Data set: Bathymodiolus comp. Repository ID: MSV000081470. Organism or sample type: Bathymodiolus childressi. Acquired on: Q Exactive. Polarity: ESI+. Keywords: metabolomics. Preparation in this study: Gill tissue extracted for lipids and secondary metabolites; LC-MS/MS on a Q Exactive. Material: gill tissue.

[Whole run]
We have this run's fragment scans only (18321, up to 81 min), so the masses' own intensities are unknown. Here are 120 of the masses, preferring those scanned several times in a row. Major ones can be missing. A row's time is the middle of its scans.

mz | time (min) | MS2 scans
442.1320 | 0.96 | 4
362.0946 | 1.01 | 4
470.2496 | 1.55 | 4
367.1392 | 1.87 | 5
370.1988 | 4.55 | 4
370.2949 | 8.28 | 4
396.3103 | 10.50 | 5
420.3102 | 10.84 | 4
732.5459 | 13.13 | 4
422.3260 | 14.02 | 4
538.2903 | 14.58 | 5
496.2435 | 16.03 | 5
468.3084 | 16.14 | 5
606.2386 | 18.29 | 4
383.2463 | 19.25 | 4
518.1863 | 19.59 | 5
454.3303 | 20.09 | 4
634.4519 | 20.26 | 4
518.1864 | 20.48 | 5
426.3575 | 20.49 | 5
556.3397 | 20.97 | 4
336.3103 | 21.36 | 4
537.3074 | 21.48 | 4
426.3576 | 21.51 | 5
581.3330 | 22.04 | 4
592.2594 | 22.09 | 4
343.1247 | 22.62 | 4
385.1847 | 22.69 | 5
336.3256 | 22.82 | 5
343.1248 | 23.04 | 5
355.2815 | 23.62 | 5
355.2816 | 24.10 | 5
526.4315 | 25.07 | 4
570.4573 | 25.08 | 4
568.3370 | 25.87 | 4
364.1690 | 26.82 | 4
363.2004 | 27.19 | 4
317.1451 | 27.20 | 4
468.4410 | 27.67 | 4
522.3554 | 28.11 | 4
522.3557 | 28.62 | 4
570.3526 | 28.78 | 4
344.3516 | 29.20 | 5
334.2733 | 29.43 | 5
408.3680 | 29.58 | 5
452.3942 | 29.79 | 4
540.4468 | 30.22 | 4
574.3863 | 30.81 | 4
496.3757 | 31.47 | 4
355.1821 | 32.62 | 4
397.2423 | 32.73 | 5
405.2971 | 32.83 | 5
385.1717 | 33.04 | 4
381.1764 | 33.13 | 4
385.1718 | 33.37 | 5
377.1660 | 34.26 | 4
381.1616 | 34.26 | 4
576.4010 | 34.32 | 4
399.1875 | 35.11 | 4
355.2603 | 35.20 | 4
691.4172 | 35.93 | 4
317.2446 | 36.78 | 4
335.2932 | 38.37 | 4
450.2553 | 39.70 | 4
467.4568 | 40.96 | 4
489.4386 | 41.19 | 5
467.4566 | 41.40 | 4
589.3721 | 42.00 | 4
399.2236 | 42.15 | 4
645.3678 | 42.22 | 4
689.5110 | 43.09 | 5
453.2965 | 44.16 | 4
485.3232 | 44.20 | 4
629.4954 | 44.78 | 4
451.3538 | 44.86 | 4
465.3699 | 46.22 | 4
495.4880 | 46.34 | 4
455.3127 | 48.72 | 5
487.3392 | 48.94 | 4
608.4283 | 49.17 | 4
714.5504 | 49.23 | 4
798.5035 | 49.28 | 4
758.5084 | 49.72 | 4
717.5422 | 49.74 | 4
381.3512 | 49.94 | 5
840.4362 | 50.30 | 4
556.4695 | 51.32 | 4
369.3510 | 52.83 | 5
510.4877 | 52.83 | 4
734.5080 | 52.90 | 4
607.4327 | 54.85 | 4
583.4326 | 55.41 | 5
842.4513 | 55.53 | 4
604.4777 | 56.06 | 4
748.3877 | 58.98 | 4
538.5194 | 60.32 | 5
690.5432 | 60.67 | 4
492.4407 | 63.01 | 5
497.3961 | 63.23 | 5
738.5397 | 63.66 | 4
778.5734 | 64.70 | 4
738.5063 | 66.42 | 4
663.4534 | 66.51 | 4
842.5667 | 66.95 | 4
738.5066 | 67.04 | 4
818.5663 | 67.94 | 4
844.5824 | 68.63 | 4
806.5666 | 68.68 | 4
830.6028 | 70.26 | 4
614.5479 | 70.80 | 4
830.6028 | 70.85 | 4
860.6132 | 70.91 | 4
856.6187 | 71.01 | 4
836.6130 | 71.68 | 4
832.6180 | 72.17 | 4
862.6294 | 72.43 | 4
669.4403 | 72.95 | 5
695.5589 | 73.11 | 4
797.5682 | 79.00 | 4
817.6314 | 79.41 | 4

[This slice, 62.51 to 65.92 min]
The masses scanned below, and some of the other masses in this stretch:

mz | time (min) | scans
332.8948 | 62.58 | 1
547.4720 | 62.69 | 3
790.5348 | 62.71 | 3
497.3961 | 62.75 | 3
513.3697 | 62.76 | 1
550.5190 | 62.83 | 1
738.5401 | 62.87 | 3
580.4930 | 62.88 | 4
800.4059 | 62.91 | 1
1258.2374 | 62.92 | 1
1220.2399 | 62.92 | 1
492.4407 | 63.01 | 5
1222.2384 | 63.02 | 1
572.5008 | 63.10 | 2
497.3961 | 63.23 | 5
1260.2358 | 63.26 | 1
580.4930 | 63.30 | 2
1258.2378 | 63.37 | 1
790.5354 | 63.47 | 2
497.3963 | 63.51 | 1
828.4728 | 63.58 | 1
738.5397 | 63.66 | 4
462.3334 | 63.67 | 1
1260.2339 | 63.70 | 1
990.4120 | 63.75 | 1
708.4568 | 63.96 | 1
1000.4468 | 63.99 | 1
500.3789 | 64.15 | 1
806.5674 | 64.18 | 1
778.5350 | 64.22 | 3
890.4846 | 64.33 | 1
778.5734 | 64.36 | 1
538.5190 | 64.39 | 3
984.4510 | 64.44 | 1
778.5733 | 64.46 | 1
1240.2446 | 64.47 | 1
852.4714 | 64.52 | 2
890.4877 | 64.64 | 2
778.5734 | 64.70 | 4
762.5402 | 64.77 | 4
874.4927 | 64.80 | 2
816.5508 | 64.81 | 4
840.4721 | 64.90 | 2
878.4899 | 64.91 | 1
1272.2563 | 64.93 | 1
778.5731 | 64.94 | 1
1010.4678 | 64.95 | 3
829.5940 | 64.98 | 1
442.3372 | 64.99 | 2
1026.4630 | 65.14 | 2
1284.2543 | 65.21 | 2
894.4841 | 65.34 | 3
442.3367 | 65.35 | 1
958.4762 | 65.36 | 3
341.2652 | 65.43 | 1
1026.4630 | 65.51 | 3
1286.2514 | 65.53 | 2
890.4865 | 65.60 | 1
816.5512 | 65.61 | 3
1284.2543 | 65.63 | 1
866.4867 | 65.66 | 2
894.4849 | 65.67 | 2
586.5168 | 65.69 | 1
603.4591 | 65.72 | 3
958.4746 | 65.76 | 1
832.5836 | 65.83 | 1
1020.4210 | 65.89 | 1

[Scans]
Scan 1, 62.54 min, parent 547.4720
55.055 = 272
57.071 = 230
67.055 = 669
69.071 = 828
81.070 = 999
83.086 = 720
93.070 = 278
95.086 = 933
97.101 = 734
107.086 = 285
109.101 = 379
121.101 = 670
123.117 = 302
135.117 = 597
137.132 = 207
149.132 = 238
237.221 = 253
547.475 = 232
Ion formula C35H63O4+; adduct and structure open. (p = 0.99) Class: Glycerolipids.

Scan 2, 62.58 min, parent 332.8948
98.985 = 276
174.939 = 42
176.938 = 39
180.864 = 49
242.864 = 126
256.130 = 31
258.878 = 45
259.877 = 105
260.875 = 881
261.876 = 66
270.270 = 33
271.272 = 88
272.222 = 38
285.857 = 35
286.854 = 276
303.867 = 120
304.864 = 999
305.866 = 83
Likely inorganic or metal-containing ion. (p = 0.80)

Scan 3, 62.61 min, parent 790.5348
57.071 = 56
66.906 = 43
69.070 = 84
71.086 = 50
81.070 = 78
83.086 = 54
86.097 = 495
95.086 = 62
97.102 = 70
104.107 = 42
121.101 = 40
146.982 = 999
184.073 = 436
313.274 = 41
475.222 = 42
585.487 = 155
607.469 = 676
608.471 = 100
Assigned ions: 585.487 C36H66NaO4+, 146.982 C2H5NaO4P+, 86.097 C5H12N+, 69.070 C5H9+. Likely formula C43H78NO8P ([M+Na]+, ion C43H78NNaO8P+). (p = 0.92) Class: Glycerophospholipids.

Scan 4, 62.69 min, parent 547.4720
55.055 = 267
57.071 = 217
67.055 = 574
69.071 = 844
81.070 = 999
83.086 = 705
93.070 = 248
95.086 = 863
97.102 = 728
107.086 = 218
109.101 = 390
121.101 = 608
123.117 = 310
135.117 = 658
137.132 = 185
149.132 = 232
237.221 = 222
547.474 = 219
Ion formula C35H63O4+; adduct and structure open. (p = 0.99) Class: Glycerolipids.

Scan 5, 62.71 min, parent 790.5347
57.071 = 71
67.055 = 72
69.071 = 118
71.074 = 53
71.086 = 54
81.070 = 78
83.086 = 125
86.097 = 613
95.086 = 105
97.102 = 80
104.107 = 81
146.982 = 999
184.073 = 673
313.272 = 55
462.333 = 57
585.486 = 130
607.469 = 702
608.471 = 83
Likely formula C43H78NO8P ([M+Na]+, ion C43H78NNaO8P+). (p = 0.92)

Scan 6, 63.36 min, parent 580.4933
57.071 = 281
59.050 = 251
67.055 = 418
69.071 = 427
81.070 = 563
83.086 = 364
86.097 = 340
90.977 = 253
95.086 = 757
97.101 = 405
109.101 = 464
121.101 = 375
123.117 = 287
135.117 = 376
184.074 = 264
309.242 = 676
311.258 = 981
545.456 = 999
Fragments: 545.456 C35H61O4+, 95.086 C7H11+, 81.070 C6H9+. Ion formula C35H66NO5+; adduct and structure open. (p = 1.00)

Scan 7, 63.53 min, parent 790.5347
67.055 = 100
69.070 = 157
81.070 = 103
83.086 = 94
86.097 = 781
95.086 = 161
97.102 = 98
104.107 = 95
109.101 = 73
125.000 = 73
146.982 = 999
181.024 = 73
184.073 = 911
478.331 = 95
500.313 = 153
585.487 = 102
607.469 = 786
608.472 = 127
Ion formula C43H78NNaO8P+; adduct and structure open. (p = 0.93)

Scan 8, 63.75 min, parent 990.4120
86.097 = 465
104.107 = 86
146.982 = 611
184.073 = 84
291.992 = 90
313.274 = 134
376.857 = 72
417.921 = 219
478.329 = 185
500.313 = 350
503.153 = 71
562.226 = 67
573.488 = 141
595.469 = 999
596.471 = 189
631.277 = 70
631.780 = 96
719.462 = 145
Low-mass fragments fit 104.107 C5H14NO+, 86.097 C5H12N+.

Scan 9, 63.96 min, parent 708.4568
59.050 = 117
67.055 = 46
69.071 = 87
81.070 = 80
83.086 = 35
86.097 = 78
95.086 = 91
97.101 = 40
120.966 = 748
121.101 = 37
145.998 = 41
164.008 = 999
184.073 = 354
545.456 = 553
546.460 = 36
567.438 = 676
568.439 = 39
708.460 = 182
Assigned ions: 164.008 C2H8NNaO4P+, 95.086 C7H11+, 86.097 C5H12N+, 81.070 C6H9+, 69.071 C5H9+, 59.050 C3H7O+. Ion formula C37H68NNaO8P+; adduct and structure open. (p = 0.95)

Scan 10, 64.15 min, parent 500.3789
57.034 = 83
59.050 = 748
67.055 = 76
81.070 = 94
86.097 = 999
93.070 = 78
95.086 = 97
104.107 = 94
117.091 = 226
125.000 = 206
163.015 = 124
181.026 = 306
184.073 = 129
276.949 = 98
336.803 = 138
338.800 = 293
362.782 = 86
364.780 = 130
Assigned ions: 117.091 C6H13O2+, 95.086 C7H11+, 81.070 C6H9+, 59.050 C3H7O+. Best ion formula, uncertain: C24H54NO9+. (p = 0.79)

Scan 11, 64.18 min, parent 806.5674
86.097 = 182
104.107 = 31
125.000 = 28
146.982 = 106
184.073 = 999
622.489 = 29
Lipid PC 38:6 (C46H80NO8P, [M+H]+); chains and positions are not fixed. (p = 0.95)

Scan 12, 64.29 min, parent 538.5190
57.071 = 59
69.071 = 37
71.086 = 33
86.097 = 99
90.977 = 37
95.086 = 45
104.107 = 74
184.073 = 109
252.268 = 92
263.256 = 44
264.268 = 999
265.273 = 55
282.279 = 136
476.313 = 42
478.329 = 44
Lipid: Cer 18:1;O2/16:0 (C34H67NO3, [M+H]+). Double-bond positions are not determined.

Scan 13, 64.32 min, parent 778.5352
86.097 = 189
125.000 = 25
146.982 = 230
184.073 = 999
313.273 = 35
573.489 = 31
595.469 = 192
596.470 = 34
Ion formula C42H78NNaO8P+; adduct and structure open. (p = 0.97)

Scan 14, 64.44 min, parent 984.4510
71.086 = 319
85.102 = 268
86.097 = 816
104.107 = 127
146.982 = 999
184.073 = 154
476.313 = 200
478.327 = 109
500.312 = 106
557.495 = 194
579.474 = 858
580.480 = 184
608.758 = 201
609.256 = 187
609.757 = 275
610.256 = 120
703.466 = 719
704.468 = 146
Low-mass fragments fit 104.107 C5H14NO+, 86.097 C5H12N+, 85.102 C6H13+, 71.086 C5H11+.

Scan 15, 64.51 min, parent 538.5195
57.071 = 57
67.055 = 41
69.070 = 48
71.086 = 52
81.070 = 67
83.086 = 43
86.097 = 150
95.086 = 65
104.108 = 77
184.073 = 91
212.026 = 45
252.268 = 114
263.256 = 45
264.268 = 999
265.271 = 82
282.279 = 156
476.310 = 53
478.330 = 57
Fragment formulas: 264.268 C18H34N+, 252.268 C17H34N+, 95.086 C7H11+, 81.070 C6H9+, 71.086 C5H11+, 57.071 C4H9+. [M+H]+ of Cer 18:1;O2/16:0, C34H67NO3 (rule-based lipid annotation). Double-bond positions are not determined.

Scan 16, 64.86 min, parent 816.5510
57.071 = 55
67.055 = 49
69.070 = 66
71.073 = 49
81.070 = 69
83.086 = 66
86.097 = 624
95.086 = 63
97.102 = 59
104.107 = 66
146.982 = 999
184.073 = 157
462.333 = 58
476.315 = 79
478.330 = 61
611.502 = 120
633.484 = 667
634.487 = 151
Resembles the [M+Na]+ spectrum of PC 36:4 (m/z 804.5514); the precursor differs by +C. Likely C45H80NO8P, observed as [M+Na]+. The link is tentative.

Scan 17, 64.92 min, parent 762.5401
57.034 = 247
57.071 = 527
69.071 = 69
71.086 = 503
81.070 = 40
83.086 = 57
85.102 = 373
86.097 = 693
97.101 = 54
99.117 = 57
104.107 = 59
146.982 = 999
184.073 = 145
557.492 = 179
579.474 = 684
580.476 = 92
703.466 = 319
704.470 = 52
Likely formula C42H78NO7P ([M+Na]+, ion C42H78NNaO7P+). (p = 0.83)

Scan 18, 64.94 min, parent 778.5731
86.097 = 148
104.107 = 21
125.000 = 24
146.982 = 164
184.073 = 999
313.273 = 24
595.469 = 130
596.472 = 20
Best ion formula, uncertain: C45H81NO7P+.

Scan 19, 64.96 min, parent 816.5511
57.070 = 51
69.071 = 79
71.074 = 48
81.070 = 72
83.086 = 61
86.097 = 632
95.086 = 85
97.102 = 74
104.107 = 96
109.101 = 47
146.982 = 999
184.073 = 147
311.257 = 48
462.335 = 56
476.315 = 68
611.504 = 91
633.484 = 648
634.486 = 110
Peaks explained: 633.484 C33H71NaO7P+, 146.982 C2H5NaO4P+, 86.097 C5H12N+. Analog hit: PC 36:4 | [M+Na]+ | delta +12.0000 | +C. Ion C45H80NNaO8P+, neutral C45H80NO8P. Treat the relationship as a lead only.

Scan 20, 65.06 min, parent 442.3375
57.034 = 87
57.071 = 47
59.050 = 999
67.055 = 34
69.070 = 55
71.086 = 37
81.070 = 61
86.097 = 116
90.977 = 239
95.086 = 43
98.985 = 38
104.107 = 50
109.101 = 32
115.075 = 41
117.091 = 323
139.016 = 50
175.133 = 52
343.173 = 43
PPG (7), CC(O)COC(C)COC(C)COC(C)COC(C)COC(C)COC(C)CO or a close isomer (C21H44O8, [M+NH4]+). (p = 0.91). Class: Organooxygen compounds.
Candidates for C21H44O8 [M+NH4]+, with the chance of each:
  PPG (7), CC(O)COC(C)COC(C)COC(C)COC(C)COC(C)COC(C)CO: 33%
  CC(O)COCC(C)OCC(C)OCC(C)OCC(C)OCC(C)OCC(C)O: 6%
  other: 61%

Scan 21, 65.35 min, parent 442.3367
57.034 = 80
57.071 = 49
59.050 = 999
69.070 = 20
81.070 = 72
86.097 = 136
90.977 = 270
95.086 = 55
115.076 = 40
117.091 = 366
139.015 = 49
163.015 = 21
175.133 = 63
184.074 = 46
Fragments: 117.091 C6H13O2+, 59.050 C3H7O+. PPG (7), CC(O)COC(C)COC(C)COC(C)COC(C)COC(C)COC(C)CO or a close isomer (C21H44O8, [M+NH4]+). (p = 0.91).
Candidates for C21H44O8 [M+NH4]+, with the chance of each:
  PPG (7), CC(O)COC(C)COC(C)COC(C)COC(C)COC(C)COC(C)CO: 33%
  CC(O)COCC(C)OCC(C)OCC(C)OCC(C)OCC(C)OCC(C)O: 6%
  other: 61%

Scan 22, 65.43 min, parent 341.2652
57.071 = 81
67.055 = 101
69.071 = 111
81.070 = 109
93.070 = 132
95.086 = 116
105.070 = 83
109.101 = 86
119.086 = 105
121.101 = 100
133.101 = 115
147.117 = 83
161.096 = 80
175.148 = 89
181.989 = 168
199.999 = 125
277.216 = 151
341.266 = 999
Low-mass fragments fit 133.101 C10H13+, 95.086 C7H11+, 93.070 C7H9+, 81.070 C6H9+, 69.071 C5H9+.

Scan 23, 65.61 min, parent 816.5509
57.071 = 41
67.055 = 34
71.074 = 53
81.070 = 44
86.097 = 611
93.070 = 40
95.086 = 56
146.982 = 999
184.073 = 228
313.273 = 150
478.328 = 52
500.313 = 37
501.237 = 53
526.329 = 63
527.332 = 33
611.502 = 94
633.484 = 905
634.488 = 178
Likely formula C45H80NO8P ([M+Na]+, ion C45H80NNaO8P+). (p = 0.88) Class: Glycerophospholipids.

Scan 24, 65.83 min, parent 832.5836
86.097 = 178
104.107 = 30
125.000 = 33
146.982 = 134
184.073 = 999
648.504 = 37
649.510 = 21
Fragment formulas: 184.073 C5H15NO4P+, 86.097 C5H12N+. Likely formula C48H82NO8P ([M+H]+, ion C48H83NO8P+). (p = 0.97) Class: Glycerophospholipids.

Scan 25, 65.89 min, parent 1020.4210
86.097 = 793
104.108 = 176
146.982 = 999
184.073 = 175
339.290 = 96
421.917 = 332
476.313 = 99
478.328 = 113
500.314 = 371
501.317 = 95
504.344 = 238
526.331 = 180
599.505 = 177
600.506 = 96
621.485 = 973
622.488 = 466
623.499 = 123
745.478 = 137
Low-mass fragments fit 104.108 C5H14NO+, 86.097 C5H12N+.

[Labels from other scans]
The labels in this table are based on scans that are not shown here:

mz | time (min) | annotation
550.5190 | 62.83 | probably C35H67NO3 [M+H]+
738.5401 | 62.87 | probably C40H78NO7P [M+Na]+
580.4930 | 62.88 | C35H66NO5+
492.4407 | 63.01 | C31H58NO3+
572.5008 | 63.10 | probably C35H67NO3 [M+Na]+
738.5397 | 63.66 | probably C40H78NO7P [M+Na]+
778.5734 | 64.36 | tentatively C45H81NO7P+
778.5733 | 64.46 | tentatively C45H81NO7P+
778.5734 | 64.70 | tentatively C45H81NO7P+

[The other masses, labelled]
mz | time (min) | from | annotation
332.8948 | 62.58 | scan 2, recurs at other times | probably an inorganic or metal-containing ion (perhaps background, or a peak's tail)
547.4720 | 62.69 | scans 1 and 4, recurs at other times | C35H63O4+ (perhaps background, or a peak's tail)
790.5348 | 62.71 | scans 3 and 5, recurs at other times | probably C43H78NO8P [M+Na]+ (perhaps background, or a peak's tail)
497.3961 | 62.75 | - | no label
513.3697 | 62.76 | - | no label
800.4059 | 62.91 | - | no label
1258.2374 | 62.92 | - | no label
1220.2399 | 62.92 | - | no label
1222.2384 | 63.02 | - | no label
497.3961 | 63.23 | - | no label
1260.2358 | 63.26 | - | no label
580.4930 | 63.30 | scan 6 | C35H66NO5+
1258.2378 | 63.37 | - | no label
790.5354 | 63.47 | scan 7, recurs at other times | C43H78NNaO8P+ (perhaps background, or a peak's tail)
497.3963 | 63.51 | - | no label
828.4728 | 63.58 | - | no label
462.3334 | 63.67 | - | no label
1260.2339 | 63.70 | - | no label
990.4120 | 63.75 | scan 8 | no label
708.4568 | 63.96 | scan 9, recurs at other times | C37H68NNaO8P+ (perhaps background, or a peak's tail)
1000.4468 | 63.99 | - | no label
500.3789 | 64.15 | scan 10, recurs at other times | tentatively C24H54NO9+ (perhaps background, or a peak's tail)
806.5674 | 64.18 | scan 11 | PC 38:6, C46H80NO8P [M+H]+
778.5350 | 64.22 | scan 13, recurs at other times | C42H78NNaO8P+ (perhaps background, or a peak's tail)
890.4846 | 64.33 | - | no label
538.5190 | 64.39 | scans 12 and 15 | Cer 18:1;O2/16:0, C34H67NO3 [M+H]+
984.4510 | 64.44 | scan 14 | no label
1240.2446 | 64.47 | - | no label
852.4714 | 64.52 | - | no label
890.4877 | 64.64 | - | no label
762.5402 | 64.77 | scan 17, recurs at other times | probably C42H78NO7P [M+Na]+ (perhaps background, or a peak's tail)
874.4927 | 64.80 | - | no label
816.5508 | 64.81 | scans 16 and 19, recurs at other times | probably C45H80NO8P [M+Na]+ (perhaps background, or a peak's tail)
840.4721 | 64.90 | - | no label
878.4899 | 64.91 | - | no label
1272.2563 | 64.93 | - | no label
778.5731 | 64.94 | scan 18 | tentatively C45H81NO7P+
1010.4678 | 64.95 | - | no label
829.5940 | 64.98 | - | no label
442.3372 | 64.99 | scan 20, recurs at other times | PPG (7) or an isomer, C21H44O8 [M+NH4]+, usually a lab contaminant (perhaps background, or a peak's tail)
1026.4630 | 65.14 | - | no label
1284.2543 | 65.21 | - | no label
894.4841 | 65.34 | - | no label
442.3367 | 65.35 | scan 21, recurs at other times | PPG (7) or an isomer, C21H44O8 [M+NH4]+, usually a lab contaminant (perhaps background, or a peak's tail)
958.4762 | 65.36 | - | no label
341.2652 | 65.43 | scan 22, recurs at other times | no label (perhaps background, or a peak's tail)
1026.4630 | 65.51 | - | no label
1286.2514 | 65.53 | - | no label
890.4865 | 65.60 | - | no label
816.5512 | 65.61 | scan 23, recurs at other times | probably C45H80NO8P [M+Na]+ (perhaps background, or a peak's tail)
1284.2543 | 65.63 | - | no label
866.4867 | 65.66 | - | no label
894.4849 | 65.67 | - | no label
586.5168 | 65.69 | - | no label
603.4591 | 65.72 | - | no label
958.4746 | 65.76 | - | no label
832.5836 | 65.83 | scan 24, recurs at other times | probably C48H82NO8P [M+H]+ (perhaps background, or a peak's tail)
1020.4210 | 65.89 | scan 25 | no label